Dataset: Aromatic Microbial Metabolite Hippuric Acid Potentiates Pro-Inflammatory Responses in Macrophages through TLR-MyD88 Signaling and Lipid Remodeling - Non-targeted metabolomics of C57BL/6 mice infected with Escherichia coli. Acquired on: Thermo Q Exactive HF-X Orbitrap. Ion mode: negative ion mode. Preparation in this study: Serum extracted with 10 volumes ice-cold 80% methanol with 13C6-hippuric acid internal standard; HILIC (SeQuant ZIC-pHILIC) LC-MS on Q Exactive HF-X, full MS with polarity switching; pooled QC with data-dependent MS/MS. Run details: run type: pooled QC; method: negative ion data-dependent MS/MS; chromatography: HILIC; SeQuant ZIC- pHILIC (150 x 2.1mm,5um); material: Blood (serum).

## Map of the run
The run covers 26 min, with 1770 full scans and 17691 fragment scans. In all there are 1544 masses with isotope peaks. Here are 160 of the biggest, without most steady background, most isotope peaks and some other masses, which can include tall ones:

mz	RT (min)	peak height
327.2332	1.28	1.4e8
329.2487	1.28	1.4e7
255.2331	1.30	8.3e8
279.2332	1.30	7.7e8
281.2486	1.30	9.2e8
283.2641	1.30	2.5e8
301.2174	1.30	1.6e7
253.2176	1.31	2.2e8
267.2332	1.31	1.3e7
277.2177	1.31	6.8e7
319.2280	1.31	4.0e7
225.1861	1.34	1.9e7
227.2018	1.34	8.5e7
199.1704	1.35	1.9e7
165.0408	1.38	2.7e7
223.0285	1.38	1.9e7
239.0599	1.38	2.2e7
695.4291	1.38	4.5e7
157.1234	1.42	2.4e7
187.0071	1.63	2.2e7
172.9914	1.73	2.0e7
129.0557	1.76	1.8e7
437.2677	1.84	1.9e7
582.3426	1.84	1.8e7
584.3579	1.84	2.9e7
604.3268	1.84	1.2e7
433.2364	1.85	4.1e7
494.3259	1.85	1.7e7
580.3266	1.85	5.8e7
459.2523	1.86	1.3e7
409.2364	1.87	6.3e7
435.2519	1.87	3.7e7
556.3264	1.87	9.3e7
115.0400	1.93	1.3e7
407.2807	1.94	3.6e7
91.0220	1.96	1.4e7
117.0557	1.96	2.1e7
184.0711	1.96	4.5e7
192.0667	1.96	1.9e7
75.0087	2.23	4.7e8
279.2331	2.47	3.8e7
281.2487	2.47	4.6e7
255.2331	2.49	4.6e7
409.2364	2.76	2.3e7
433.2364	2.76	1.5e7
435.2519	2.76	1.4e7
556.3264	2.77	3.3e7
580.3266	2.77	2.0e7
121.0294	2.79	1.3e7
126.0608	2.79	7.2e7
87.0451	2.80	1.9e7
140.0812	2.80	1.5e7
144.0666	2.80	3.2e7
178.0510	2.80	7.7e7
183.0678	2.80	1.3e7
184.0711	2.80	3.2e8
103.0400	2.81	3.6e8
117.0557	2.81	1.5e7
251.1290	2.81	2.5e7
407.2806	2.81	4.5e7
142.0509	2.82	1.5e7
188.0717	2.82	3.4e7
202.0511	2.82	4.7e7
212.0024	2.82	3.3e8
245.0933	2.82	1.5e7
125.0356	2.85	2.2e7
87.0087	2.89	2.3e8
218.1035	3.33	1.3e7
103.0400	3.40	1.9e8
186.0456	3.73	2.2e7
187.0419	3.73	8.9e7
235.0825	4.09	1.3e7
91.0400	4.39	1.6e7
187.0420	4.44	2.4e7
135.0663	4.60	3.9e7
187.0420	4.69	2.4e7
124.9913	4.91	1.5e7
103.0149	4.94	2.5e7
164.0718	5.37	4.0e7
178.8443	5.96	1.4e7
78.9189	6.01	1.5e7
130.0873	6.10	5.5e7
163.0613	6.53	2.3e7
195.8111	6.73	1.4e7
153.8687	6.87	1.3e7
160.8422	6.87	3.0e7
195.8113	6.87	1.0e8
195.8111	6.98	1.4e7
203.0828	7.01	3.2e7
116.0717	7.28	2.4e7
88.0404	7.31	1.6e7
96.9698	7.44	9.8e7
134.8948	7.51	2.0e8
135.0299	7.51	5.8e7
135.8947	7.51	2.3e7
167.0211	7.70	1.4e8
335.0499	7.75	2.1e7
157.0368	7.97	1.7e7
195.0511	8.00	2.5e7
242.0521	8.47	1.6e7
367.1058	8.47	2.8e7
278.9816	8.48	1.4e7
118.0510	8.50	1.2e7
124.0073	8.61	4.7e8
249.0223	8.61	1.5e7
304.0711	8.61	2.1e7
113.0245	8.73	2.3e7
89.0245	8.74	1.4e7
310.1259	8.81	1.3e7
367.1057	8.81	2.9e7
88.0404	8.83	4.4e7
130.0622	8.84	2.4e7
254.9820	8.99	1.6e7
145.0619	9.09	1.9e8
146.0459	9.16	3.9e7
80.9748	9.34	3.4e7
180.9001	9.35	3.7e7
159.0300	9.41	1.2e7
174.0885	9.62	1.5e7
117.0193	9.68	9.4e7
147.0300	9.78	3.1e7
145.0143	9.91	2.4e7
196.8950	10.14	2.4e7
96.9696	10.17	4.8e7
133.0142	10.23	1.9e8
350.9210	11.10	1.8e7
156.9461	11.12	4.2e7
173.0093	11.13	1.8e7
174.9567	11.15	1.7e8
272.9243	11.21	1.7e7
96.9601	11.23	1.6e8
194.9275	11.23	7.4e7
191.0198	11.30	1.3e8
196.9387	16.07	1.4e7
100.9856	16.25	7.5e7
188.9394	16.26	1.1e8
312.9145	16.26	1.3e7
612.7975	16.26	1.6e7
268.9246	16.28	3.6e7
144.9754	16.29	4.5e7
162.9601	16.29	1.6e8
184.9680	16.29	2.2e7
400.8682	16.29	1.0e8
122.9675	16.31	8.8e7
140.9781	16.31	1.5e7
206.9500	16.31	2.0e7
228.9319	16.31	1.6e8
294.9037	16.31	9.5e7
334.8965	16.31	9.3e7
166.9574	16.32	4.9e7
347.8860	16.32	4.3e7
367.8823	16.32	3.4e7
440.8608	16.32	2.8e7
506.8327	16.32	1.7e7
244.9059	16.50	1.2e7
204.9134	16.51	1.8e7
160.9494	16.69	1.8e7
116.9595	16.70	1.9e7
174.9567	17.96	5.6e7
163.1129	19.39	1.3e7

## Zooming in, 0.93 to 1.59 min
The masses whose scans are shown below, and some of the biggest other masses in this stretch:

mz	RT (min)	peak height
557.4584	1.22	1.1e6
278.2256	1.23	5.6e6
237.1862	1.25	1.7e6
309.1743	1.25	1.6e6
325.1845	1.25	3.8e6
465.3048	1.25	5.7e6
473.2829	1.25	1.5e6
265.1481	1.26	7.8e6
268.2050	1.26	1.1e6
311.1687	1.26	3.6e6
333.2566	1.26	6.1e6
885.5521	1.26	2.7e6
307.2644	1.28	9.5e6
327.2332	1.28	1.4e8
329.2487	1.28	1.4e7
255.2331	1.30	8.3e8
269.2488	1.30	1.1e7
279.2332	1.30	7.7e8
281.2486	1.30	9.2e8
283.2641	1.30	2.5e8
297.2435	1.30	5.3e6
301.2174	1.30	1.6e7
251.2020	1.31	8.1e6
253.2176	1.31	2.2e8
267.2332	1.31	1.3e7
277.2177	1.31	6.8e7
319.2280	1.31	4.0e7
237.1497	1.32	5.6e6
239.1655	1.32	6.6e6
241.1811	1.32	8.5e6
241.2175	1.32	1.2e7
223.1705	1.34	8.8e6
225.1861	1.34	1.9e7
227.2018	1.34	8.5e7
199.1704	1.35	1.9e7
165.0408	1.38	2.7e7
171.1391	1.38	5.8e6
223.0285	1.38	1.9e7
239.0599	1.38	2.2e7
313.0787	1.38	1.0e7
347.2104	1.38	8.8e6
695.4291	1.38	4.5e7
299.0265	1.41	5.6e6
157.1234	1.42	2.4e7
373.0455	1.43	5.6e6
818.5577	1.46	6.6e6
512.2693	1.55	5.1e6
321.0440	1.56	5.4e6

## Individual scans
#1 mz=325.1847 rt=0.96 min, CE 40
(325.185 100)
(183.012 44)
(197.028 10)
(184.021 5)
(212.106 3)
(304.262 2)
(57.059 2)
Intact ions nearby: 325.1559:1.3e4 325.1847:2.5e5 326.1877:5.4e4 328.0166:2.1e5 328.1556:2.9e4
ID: Tentatively 4-dodecan-6-ylbenzenesulfonic acid, CCCCCCC(CCCCC)c1ccc(S(=O)(=O)O)cc1 or a related isomer (C18H30O3S, [M-H]-). (p = 0.52). Likely class: Benzene and substituted derivatives.
Peaks: m/z 183.012 C8H7O3S- | m/z 184.021 C8H8O3S-• | m/z 197.028 C9H9O3S- | m/z 325.185 C18H29O3S- precursor

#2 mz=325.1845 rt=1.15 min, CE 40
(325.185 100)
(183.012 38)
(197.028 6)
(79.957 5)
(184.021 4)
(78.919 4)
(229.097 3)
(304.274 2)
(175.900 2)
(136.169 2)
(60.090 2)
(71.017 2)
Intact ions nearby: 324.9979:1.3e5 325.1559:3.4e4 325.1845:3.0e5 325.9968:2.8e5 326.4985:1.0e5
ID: Tentatively 4-dodecan-6-ylbenzenesulfonic acid, CCCCCCC(CCCCC)c1ccc(S(=O)(=O)O)cc1 or a related isomer (C18H30O3S, [M-H]-). (p = 0.51).
Peaks: m/z 183.012 C8H7O3S- | m/z 184.021 C8H8O3S-• | m/z 197.028 C9H9O3S- | m/z 325.185 C18H29O3S- precursor

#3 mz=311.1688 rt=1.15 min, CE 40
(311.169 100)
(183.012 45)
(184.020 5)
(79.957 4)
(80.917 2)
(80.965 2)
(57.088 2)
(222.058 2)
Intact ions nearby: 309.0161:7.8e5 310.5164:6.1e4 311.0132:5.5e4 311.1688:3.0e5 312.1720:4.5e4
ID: Ion C17H27O3S-, likely [M-H]- of C17H28O3S; structure open. (p = 0.97). Likely class: Benzene and substituted derivatives.
Peaks: m/z 80.965 HO3S- | m/z 183.012 C8H7O3S- | m/z 184.020 C8H8O3S-• | m/z 311.169 C17H27O3S- precursor
Ranked candidates for C17H28O3S [M-H]-: 4-undecan-3-ylbenzenesulfonic acid, CCCCCCCCC(CC)c1ccc(S(=O)(=O)O)cc1: 13% | 4-undecan-6-ylbenzenesulfonic acid, CCCCCC(CCCCC)c1ccc(S(=O)(=O)O)cc1: 11% | C11-LAS, CCCCCCC(CCCC)c1ccc(S(=O)(=O)O)cc1: 7% | 4-undecan-2-ylbenzenesulfonic acid, CCCCCCCCCC(C)c1ccc(S(=O)(=O)O)cc1: 7% | none of these: 62%

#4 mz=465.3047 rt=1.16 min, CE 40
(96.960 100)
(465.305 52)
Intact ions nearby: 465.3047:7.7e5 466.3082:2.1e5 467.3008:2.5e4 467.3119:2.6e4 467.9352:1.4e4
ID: [M-H]- of C27H46O4S; probably cholesterol sulfate, CC(C)CCCC(C)C1CCC2C3CC=C4CC(OS(=O)(=O)O)CCC4(C)C3CCC12C or a near isomer. (p = 0.84).
Peaks: m/z 96.960 HO4S- | m/z 465.305 C27H45O4S- precursor
Ranked candidates for C27H46O4S [M-H]-: cholesterol sulfate, CC(C)CCCC(C)C1CCC2C3CC=C4CC(OS(=O)(=O)O)CCC4(C)C3CCC12C: 48% | 5a-cholest-7-en-3b-ol sulfate, CC(C)CCCC(C)C1CCC2C3=CCC4CC(OS(=O)(=O)O)CCC4(C)C3CCC21C: 5% | CC(CCC(C)(C)C)C1CCC2C3CC=C4CC(OS(=O)(=O)O)CCC4(C)C3CCC12C: 3% | none of these: 44%

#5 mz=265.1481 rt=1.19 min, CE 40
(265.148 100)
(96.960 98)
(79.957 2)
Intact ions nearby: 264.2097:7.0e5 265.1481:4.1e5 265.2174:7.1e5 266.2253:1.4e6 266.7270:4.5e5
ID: Ion C12H25O4S-, likely [M-H]- of C12H26O4S; structure open. (p = 0.95). Likely class: Organic sulfuric acids and derivatives.
Peaks: m/z 96.960 HO4S- | m/z 265.148 C12H25O4S- precursor

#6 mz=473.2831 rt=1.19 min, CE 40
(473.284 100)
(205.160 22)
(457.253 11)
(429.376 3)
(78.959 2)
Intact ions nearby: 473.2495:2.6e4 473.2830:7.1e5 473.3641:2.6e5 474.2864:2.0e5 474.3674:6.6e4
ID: Ion C28H42O4P-, likely [M-H]- of C28H43O4P; structure open. (p = 0.98).
Peaks: m/z 78.959 O3P- | m/z 205.160 C14H21O- | m/z 473.284 C28H42O4P- precursor
Ranked candidates for C28H43O4P [M-H]-: bis(2,4-ditert-butylphenyl) hydrogen phosphate, CC(C)(C)c1ccc(OP(=O)(O)Oc2ccc(C(C)(C)C)cc2C(C)(C)C)c(C(C)(C)C)c1: 44% | bis(3,5-ditert-butyl-4-hydroxyphenyl)phosphinic acid, CC(C)(C)c1cc(P(=O)(O)c2cc(C(C)(C)C)c(O)c(C(C)(C)C)c2)cc(C(C)(C)C)c1O: 11% | bis(3,5-ditert-butylphenyl) hydrogen phosphate, CC(C)(C)c1cc(OP(=O)(O)Oc2cc(C(C)(C)C)cc(C(C)(C)C)c2)cc(C(C)(C)C)c1: 4% | none of these: 41%

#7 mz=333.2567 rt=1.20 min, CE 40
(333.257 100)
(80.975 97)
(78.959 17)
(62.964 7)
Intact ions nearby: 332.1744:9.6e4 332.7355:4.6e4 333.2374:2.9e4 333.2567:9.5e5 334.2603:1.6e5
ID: Ion C18H38O3P-, likely [M-H]- of C18H39O3P; structure open. (p = 0.95).
Peaks: m/z 78.959 O3P- | m/z 80.975 H2O3P- | m/z 333.257 C18H38O3P- precursor
Ranked candidates for C18H39O3P [M-H]-: CCCCCCCCCCCCCCCCCCO[PH](=O)O: 29% | octadecan-3-yl dihydrogen phosphite, CCCCCCCCCCCCCCCC(CC)OP(O)O: 3% | CC(C)CCCCCCCCCCCCCCCOP(O)O (in silico): 3% | none of these: 65%

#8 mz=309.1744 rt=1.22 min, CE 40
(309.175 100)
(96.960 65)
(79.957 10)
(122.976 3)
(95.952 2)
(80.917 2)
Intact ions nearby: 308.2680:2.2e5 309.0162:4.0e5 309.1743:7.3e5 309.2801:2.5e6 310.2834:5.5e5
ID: [M-H]- of C14H30O5S; probably C12-ae1s (tentative), CCCCCCCCCCCCOCCOS(=O)(=O)O or a near isomer. (p = 0.81) Likely class: Organic sulfuric acids and derivatives. The spectrum may be mixed.
Peaks: m/z 96.960 HO4S- | m/z 122.976 C2H3O4S- | m/z 309.175 C14H29O5S- precursor

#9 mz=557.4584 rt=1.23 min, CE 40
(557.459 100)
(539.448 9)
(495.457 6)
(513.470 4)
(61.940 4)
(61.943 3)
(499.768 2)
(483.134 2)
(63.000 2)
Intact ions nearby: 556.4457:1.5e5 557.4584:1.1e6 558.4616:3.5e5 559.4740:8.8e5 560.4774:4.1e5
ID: Ion C36H61O4-, likely [M-H]- of C36H62O4; structure open.

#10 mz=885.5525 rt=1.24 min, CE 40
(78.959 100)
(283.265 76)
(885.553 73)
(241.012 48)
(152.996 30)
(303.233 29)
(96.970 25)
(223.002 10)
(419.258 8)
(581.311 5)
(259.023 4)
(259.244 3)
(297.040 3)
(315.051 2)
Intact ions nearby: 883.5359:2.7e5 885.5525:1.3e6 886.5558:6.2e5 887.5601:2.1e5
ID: Fragments are those of a phosphatidylinositol. Mass fits PI 18:0_20:4, C47H83O13P, as [M-H]-. Double-bond positions are not determined.
Peaks: m/z 78.959 O3P- | m/z 96.970 H2O4P- | m/z 152.996 C3H6O5P- | m/z 223.002 C6H8O7P- | m/z 241.012 C6H10O8P- | m/z 283.265 C18H35O2- | m/z 303.233 C20H31O2- | m/z 419.258 C21H40O6P- | m/z 581.311 C27H50O11P- | m/z 885.553 C47H82O13P- precursor

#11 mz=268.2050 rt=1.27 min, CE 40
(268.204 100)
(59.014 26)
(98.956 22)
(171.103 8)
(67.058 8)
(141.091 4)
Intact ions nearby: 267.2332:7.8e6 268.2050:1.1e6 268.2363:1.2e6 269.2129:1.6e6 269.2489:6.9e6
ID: No annotation. The spectrum may be mixed.

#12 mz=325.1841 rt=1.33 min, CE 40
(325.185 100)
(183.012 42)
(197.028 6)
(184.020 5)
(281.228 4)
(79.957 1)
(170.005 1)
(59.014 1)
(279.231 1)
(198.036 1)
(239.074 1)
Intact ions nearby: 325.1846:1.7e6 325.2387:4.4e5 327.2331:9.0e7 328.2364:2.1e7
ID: Tentatively 4-dodecan-6-ylbenzenesulfonic acid, CCCCCCC(CCCCC)c1ccc(S(=O)(=O)O)cc1 or a related isomer (C18H30O3S, [M-H]-). (p = 0.52). Likely class: Benzene and substituted derivatives.
Peaks: m/z 183.012 C8H7O3S- | m/z 184.020 C8H8O3S-• | m/z 197.028 C9H9O3S- | m/z 325.185 C18H29O3S- precursor

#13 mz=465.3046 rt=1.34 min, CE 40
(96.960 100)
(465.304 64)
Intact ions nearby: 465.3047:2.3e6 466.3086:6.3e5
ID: [M-H]- of C27H46O4S; best candidate, uncertain: cholesterol sulfate, CC(C)CCCC(C)C1CCC2C3CC=C4CC(OS(=O)(=O)O)CCC4(C)C3CCC12C. (p = 0.52). Likely class: Steroids and steroid derivatives.
Peaks: m/z 96.960 HO4S- | m/z 465.304 C27H45O4S- precursor
Ranked candidates for C27H46O4S [M-H]-: cholesterol sulfate, CC(C)CCCC(C)C1CCC2C3CC=C4CC(OS(=O)(=O)O)CCC4(C)C3CCC12C: 52% | CC(CCC(C)(C)C)C1CCC2C3CC=C4CC(OS(=O)(=O)O)CCC4(C)C3CCC12C: 5% | CC(C)CCCC(C)C1CCC2C3CC=C4C(OS(=O)(=O)O)CCCC4(C)C3CCC12C: 4% | none of these: 39%

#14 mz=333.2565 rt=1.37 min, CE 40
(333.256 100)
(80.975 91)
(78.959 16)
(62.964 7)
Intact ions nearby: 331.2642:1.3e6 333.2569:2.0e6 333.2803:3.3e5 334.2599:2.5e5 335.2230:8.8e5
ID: Ion C18H38O3P-, likely [M-H]- of C18H39O3P; structure open. (p = 0.95).
Peaks: m/z 78.959 O3P- | m/z 80.975 H2O3P- | m/z 333.256 C18H38O3P- precursor
Ranked candidates for C18H39O3P [M-H]-: CCCCCCCCCCCCCCCCCCO[PH](=O)O: 29% | octadecan-3-yl dihydrogen phosphite, CCCCCCCCCCCCCCCC(CC)OP(O)O: 3% | CC(C)CCCCCCCCCCCCCCCOP(O)O (in silico): 3% | none of these: 65%

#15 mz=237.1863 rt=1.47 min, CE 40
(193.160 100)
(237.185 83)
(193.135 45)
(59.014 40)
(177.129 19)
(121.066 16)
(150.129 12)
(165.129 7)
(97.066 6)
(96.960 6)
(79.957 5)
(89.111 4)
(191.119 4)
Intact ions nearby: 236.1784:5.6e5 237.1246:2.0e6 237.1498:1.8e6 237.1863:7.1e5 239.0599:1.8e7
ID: Ion C15H25O2-, likely [M-H]- of C15H26O2; structure open. (p = 0.72) The spectrum may be mixed.
Peaks: m/z 59.014 C2H3O2- | m/z 97.066 C6H9O- | m/z 121.066 C8H9O- | m/z 165.129 C11H17O- | m/z 177.129 C12H17O- | m/z 193.160 C13H21O- | m/z 237.185 C15H25O2- precursor

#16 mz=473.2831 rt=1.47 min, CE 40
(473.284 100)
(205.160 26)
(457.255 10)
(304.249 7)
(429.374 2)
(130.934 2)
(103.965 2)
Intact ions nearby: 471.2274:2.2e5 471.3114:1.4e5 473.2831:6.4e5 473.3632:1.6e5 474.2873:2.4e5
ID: Ion C28H42O4P-, likely [M-H]- of C28H43O4P; structure open. A better scan would help confirm this. (p = 0.92).
Peaks: m/z 205.160 C14H21O- | m/z 473.284 C28H42O4P- precursor
Ranked candidates for C28H43O4P [M-H]-: bis(2,4-ditert-butylphenyl) hydrogen phosphate, CC(C)(C)c1ccc(OP(=O)(O)Oc2ccc(C(C)(C)C)cc2C(C)(C)C)c(C(C)(C)C)c1: 39% | bis(3,5-ditert-butyl-4-hydroxyphenyl)phosphinic acid, CC(C)(C)c1cc(P(=O)(O)c2cc(C(C)(C)C)c(O)c(C(C)(C)C)c2)cc(C(C)(C)C)c1O: 10% | bis(3,5-ditert-butylphenyl) hydrogen phosphate, CC(C)(C)c1cc(OP(=O)(O)Oc2cc(C(C)(C)C)cc(C(C)(C)C)c2)cc(C(C)(C)C)c1: 4% | none of these: 47%

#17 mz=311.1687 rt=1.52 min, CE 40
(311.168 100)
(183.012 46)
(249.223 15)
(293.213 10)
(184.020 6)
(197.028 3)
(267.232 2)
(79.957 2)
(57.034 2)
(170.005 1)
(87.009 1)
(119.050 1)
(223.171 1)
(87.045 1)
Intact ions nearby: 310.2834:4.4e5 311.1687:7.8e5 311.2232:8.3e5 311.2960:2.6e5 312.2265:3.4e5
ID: Ion C17H27O3S-, likely [M-H]- of C17H28O3S; structure open. (p = 0.95).
Peaks: m/z 57.034 C3H5O- | m/z 183.012 C8H7O3S- | m/z 184.020 C8H8O3S-• | m/z 197.028 C9H9O3S- | m/z 311.168 C17H27O3S- precursor
Ranked candidates for C17H28O3S [M-H]-: 4-undecan-3-ylbenzenesulfonic acid, CCCCCCCCC(CC)c1ccc(S(=O)(=O)O)cc1: 7% | 4-undecan-6-ylbenzenesulfonic acid, CCCCCC(CCCCC)c1ccc(S(=O)(=O)O)cc1: 4% | C11-LAS, CCCCCCC(CCCC)c1ccc(S(=O)(=O)O)cc1: 3% | 4-undecan-4-ylbenzenesulfonic acid, CCCCCCCC(CCC)c1ccc(S(=O)(=O)O)cc1 (in silico): 3% | none of these: 83%

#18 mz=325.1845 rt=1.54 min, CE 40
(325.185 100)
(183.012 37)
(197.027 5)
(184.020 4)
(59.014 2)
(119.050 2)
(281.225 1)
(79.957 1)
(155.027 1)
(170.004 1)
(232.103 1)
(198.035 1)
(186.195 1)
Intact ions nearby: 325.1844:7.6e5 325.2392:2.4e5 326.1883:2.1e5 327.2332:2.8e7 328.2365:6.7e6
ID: Tentatively 4-dodecan-6-ylbenzenesulfonic acid, CCCCCCC(CCCCC)c1ccc(S(=O)(=O)O)cc1 or a related isomer (C18H30O3S, [M-H]-). (p = 0.52). Likely class: Benzene and substituted derivatives.
Peaks: m/z 59.014 C2H3O2- | m/z 119.050 C8H7O- | m/z 183.012 C8H7O3S- | m/z 184.020 C8H8O3S-• | m/z 197.027 C9H9O3S- | m/z 325.185 C18H29O3S- precursor

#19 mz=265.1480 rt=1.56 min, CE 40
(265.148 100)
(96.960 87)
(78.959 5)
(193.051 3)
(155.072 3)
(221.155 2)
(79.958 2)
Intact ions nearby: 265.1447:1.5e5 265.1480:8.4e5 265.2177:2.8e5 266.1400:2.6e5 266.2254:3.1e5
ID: Ion C12H25O4S-, likely [M-H]- of C12H26O4S; structure open. This spectrum alone may not be enough to confirm it. (p = 0.70).
Peaks: m/z 96.960 HO4S- | m/z 265.148 C12H25O4S- precursor
Ranked candidates for C12H26O4S [M-H]-: Dodecyl sulfate, CCCCCCCCCCCCOS(=O)(=O)O: 49% | none of these: 51%

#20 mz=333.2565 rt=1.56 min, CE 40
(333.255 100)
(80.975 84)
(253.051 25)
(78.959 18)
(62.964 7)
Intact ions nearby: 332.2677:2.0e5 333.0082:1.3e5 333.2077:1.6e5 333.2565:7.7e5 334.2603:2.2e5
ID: Ion C18H38O3P-, likely [M-H]- of C18H39O3P; structure open. (p = 0.93).
Peaks: m/z 78.959 O3P- | m/z 80.975 H2O3P- | m/z 333.255 C18H38O3P- precursor
Ranked candidates for C18H39O3P [M-H]-: CCCCCCCCCCCCCCCCCCO[PH](=O)O: 29% | octadecan-3-yl dihydrogen phosphite, CCCCCCCCCCCCCCCC(CC)OP(O)O: 3% | CC(C)CCCCCCCCCCCCCCCOP(O)O (in silico): 3% | none of these: 65%

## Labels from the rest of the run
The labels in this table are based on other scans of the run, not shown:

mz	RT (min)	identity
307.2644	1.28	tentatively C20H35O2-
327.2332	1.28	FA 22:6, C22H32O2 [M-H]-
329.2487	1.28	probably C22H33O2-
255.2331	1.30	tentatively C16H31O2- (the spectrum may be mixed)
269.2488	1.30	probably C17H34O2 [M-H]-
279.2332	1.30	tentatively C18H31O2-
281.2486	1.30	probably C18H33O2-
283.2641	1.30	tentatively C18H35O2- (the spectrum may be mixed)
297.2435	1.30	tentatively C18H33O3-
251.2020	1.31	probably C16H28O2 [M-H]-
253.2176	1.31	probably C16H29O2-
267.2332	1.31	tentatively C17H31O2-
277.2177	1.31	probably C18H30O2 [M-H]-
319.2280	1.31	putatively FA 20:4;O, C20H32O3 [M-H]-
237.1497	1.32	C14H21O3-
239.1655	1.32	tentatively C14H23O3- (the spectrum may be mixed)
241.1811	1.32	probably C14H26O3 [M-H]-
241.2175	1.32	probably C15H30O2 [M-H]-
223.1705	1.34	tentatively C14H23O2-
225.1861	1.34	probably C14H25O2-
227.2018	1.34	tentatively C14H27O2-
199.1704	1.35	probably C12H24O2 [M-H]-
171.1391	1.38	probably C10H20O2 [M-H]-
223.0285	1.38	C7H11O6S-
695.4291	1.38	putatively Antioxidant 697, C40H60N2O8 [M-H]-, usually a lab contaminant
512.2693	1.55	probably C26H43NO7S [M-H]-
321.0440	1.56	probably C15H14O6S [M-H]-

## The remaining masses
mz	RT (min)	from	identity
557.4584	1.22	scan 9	probably C36H62O4 [M-H]-
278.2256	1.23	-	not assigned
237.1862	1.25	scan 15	probably C15H26O2 [M-H]- (the spectrum may be mixed)
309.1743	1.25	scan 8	likely C12-ae1s (tentative) or an isomer, C14H30O5S [M-H]- (the spectrum may be mixed), usually a lab contaminant
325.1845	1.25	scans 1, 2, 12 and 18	tentatively 4-dodecan-6-ylbenzenesulfonic acid or an isomer, C18H30O3S [M-H]-, usually a lab contaminant
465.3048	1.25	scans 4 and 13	likely cholesterol sulfate or an isomer, C27H46O4S [M-H]-
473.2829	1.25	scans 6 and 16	probably C28H43O4P [M-H]-
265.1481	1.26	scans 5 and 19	probably C12H26O4S [M-H]-
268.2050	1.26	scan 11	not assigned
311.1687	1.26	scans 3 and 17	probably C17H28O3S [M-H]-
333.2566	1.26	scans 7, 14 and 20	probably C18H39O3P [M-H]-
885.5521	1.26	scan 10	PI 18:0_20:4, C47H83O13P [M-H]-
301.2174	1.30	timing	probably [M-H-H2O]- of the molecule that gives 319.2280 (putatively FA 20:4;O)
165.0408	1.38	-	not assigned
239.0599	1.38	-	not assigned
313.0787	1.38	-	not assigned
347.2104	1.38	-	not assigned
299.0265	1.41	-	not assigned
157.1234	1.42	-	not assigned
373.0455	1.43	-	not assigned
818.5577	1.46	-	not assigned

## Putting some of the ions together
- At 1.31 min, 2 masses probably come from one molecule, putatively FA 20:4;O (C20H32O3): 319.2280 [M-H]- and 301.2174 [M-H-H2O]-.